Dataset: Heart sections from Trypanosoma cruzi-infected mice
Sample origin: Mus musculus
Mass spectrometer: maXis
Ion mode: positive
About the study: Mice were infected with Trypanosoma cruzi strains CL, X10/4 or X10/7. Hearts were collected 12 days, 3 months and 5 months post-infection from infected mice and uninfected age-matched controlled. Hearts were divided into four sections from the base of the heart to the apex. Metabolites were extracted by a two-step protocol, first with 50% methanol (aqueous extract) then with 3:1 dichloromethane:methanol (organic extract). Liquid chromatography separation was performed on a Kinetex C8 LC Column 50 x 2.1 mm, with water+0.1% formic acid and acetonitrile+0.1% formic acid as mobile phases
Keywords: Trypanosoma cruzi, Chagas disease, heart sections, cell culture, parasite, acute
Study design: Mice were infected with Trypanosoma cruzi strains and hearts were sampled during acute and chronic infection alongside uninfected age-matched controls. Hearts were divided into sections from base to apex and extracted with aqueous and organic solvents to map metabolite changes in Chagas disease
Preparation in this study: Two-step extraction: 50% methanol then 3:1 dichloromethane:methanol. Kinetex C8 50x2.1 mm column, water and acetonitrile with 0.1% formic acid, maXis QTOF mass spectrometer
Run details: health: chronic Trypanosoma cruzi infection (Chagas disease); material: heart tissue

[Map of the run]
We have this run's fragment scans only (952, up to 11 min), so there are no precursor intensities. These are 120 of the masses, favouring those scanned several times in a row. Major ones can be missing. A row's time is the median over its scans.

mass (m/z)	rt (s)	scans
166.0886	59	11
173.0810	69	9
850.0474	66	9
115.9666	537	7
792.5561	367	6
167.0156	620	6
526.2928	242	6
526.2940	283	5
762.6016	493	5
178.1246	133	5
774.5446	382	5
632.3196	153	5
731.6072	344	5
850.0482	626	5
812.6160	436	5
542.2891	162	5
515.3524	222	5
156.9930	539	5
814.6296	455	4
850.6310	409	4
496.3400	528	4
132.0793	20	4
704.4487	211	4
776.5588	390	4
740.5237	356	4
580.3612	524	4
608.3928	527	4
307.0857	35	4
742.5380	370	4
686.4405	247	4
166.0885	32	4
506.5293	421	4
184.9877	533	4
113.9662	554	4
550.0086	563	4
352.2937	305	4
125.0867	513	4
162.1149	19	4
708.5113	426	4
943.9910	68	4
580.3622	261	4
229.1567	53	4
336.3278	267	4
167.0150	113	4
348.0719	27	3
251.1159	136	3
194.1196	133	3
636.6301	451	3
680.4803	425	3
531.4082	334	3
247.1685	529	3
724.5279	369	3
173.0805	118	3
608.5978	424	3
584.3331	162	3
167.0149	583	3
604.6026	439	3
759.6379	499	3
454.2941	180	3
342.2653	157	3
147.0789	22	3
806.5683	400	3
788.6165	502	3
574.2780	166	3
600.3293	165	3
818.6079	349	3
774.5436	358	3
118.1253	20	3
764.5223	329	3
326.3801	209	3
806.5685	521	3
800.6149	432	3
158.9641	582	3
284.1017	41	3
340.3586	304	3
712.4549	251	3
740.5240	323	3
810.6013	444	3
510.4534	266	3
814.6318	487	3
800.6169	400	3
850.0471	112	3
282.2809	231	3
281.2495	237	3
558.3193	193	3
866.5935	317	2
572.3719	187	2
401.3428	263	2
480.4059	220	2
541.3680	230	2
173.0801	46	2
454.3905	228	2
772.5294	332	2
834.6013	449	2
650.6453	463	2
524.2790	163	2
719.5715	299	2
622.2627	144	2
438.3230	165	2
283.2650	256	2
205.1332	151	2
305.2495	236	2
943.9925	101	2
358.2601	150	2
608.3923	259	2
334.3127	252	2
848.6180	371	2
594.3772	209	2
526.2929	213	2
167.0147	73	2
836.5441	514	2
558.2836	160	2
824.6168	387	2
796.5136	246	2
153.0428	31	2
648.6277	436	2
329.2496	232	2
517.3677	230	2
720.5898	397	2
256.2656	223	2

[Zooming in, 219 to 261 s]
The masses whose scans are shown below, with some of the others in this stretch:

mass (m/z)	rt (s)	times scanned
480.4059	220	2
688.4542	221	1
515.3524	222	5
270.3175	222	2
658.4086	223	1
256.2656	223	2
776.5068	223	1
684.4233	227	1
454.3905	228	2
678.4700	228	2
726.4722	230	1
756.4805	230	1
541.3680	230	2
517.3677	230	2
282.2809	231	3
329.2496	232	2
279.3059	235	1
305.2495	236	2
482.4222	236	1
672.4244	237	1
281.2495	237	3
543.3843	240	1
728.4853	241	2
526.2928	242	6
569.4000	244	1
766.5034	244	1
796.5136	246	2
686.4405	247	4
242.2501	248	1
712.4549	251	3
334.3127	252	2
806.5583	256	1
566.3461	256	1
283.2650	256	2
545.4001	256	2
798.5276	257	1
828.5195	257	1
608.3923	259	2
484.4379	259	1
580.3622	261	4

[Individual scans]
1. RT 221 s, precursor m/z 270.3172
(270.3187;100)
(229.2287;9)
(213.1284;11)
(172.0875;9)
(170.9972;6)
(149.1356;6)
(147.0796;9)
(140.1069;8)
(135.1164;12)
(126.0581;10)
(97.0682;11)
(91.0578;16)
Best ion formula, uncertain: C18H40N+. This scan alone may not settle the call.

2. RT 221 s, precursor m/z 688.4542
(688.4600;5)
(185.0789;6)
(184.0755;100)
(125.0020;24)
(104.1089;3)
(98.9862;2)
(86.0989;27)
Best ion formula, uncertain: C36H67NO9P+.

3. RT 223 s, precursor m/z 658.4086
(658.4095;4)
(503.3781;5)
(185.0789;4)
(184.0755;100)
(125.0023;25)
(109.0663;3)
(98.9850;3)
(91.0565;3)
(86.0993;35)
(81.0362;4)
Best ion formula, uncertain: C32H62NNaO9P+. This ion alone may not settle the call.
Peak formulas, by exact mass:
  503.3781 = C31H51O5+
  658.4095 = precursor

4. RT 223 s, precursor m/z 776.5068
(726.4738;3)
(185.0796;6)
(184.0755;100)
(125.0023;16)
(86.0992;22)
Best ion formula, uncertain: C40H75NO11P+. Class: Glycerophospholipids.
Possible structures for C40H74NO11P [M+H]+ (probability):
  0.07 CCCCCCCCCCCCCC(=O)OCC(COP(=O)([O-])OCC[N+](C)(C)C)OC(=O)CC=CCC1C(O)CC(O)C1C=CC(O)CCCCC
  0.05 CCCCCCCCCCCCCC(=O)OC(COC(=O)CC=CCC1C(O)CC(O)C1C=CC(O)CCCCC)COP(=O)([O-])OCC[N+](C)(C)C
  0.88 not listed

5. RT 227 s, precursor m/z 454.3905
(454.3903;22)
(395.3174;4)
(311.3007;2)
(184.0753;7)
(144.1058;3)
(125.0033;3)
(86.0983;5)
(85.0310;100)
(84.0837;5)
Ion formula C27H52NO4+; adduct and structure open. This scan alone may not settle the call. Some main peaks are unassigned, so the spectrum may be mixed.

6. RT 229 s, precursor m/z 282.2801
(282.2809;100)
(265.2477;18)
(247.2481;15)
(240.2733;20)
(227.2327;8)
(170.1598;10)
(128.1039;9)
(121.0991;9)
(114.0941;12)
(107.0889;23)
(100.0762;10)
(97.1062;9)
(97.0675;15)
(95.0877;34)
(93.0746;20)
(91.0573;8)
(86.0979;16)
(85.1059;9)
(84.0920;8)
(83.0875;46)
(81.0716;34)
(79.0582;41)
Ion formula C18H36NO+; adduct and structure open. Some main peaks are unassigned, so the spectrum may be mixed.

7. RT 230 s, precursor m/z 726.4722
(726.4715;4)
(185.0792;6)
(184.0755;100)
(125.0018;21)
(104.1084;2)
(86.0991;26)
Ranked ion formulas (unconfirmed): C39H69NO9P+ 0.10. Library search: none.

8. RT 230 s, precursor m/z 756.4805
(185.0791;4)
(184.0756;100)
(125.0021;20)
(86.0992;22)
Likely the lipid PS 34:4 (C40H70NO10P, [M+H]+).

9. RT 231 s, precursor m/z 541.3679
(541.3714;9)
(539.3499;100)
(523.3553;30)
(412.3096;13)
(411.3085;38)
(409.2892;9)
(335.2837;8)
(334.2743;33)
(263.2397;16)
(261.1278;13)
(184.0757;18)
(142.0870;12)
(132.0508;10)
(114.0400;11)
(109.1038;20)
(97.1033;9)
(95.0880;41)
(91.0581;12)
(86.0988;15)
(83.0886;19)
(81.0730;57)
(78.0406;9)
Likely formula C29H52N2O5S ([M+H]+, ion C29H53N2O5S+).

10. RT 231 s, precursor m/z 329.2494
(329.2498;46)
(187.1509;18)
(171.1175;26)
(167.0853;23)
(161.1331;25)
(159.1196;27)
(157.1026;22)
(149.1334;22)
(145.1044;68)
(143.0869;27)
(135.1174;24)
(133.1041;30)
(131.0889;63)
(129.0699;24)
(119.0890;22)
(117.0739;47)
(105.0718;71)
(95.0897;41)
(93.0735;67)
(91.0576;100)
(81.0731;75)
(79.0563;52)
Ion formula C22H33O2+; adduct and structure open. This scan alone may not settle the call. Some main peaks are unassigned, so the spectrum may be mixed.

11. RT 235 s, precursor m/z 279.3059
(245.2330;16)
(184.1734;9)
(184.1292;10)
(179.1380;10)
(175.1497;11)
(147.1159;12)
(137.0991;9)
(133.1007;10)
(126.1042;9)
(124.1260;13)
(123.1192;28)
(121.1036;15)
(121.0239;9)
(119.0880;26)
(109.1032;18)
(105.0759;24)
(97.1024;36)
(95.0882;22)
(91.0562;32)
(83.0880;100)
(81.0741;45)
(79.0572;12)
By mass alone: 97.1024 C7H13+. No confident formula. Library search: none.

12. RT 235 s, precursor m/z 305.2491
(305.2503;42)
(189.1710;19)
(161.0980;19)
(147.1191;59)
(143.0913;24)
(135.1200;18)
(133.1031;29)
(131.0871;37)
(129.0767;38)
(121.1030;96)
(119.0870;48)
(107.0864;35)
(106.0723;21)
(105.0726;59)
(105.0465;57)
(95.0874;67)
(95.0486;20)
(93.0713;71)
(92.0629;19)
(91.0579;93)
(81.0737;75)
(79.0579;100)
Ion formula C20H33O2+; adduct and structure open. Some main peaks are unassigned, so the spectrum may be mixed.

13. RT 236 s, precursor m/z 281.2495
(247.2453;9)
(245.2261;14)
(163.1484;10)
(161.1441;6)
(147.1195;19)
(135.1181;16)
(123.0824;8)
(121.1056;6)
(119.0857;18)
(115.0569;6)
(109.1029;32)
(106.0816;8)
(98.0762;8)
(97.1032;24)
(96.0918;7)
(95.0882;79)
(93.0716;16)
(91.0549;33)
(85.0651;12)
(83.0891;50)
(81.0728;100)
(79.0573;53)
Ion formula C18H33O2+; adduct and structure open. This scan alone may not settle the call. Some main peaks are unassigned, so the spectrum may be mixed.

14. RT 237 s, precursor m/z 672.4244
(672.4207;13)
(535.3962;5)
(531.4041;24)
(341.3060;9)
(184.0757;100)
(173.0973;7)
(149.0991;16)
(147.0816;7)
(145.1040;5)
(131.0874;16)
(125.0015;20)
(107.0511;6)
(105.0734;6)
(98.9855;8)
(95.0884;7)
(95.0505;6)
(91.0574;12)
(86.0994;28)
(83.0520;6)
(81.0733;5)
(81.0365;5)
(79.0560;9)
Best ion formula, uncertain: C35H63NO9P+. Class: Glycerophospholipids.
Peak formulas, by exact mass:
  79.0560 = C6H7+
  95.0505 = C6H7O+
  98.9855 = H4O4P+
  107.0511 = C7H7O+
  131.0874 = C10H11+
  147.0816 = C10H11O+
  173.0973 = C12H13O+
  341.3060 = C21H41O3+
  531.4041 = C33H55O5+
  672.4207 = precursor

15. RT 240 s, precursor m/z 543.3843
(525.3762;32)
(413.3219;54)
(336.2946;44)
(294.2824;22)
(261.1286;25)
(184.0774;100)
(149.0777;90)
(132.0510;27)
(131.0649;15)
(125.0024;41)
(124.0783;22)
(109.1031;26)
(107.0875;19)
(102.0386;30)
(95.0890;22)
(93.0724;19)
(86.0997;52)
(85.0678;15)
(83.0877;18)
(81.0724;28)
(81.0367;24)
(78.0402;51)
Ion formula C29H55N2O5S+; adduct and structure open. This scan alone may not settle the call.

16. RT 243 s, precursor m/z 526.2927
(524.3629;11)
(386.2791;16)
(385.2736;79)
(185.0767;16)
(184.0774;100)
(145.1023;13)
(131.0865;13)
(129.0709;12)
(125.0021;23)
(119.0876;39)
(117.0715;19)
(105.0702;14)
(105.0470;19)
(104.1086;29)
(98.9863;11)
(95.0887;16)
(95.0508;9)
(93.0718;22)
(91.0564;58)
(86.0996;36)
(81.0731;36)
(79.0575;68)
Best ion formula, uncertain: C27H45NO7P+.
Peak formulas, by exact mass:
  95.0508 = C6H7O+
  104.1086 = C5H14NO+
  105.0702 = C8H9+
  117.0715 = C9H9+
  129.0709 = C10H9+
  131.0865 = C10H11+
  145.1023 = C11H13+
  385.2736 = C25H37O3+

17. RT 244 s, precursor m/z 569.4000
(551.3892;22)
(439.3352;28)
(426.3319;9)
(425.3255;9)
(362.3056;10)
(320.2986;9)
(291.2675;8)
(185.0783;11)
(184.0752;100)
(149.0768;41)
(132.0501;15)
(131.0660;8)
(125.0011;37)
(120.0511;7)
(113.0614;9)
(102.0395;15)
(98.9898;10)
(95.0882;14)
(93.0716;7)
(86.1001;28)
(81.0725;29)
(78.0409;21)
Losses from the precursor: H2O to 551.3892. By mass alone: 113.0614 C6H9O2+, 93.0716 C7H9+. No confident formula. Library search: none.

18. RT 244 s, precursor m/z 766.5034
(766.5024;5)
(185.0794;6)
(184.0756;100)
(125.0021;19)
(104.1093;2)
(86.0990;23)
Tentatively the lipid PC 34:6;O (C42H72NO9P, [M+H]+).

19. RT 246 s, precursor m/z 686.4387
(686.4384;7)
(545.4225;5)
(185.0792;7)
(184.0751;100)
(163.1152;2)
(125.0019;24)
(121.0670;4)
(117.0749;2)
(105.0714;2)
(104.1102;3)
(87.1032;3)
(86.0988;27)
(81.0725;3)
Best ion formula, uncertain: C36H65NO9P+. Class: Glycerophospholipids.
Peak formulas, by exact mass:
  545.4225 = C34H57O5+
  686.4384 = precursor

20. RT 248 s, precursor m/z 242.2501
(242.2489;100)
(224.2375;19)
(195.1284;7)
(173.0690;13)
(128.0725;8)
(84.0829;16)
Best ion formula, uncertain: C15H32NO+. This scan alone may not settle the call.

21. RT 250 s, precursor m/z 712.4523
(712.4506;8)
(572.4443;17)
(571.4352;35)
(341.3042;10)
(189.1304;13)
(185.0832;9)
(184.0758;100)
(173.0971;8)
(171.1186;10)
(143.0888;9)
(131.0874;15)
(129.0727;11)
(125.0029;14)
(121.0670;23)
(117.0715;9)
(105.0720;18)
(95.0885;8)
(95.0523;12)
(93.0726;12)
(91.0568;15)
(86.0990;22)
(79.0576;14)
Best ion formula, uncertain: C38H67NO9P+.
Peak formulas, by exact mass:
  117.0715 = C9H9+
  131.0874 = C10H11+
  171.1186 = C13H15+
  173.0971 = C12H13O+
  341.3042 = C21H41O3+
  571.4352 = C36H59O5+
  572.4443 = C32H63NO5P+
  712.4506 = precursor

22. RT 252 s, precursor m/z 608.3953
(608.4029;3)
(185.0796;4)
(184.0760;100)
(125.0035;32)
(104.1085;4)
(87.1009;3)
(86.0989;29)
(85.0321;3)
Tentatively the lipid PC 22:1;O (C30H58NO9P, [M+H]+).

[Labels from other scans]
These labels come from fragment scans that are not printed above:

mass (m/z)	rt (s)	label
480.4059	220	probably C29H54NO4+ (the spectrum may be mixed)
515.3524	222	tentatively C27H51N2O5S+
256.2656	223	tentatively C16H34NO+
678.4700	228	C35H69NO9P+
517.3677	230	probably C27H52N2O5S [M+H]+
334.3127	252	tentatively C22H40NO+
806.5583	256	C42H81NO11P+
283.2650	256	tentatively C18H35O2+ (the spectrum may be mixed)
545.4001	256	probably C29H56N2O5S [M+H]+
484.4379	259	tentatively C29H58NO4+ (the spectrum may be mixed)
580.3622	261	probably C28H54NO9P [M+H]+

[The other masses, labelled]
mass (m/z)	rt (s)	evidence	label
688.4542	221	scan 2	tentatively C36H67NO9P+
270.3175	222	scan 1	tentatively C18H40N+
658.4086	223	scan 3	tentatively C32H62NNaO9P+
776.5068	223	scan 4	tentatively C40H75NO11P+
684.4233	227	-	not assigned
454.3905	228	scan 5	probably C27H52NO4+ (the spectrum may be mixed)
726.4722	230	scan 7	not assigned
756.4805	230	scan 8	likely PS 34:4, C40H70NO10P [M+H]+
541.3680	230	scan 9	probably C29H52N2O5S [M+H]+
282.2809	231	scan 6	probably C18H36NO+ (the spectrum may be mixed)
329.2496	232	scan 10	probably C22H33O2+ (the spectrum may be mixed)
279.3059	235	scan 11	not assigned
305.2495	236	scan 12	probably C20H33O2+ (the spectrum may be mixed)
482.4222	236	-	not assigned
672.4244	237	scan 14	tentatively C35H63NO9P+
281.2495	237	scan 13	probably C18H33O2+ (the spectrum may be mixed)
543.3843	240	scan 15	probably C29H55N2O5S+
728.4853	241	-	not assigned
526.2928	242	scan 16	tentatively C27H45NO7P+
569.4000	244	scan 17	not assigned
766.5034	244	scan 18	tentatively PC 34:6;O, C42H72NO9P [M+H]+
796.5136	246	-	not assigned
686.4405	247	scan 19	tentatively C36H65NO9P+
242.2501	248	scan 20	tentatively C15H32NO+
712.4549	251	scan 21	tentatively C38H67NO9P+
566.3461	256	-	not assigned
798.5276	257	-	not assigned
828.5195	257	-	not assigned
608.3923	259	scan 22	tentatively PC 22:1;O, C30H58NO9P [M+H]+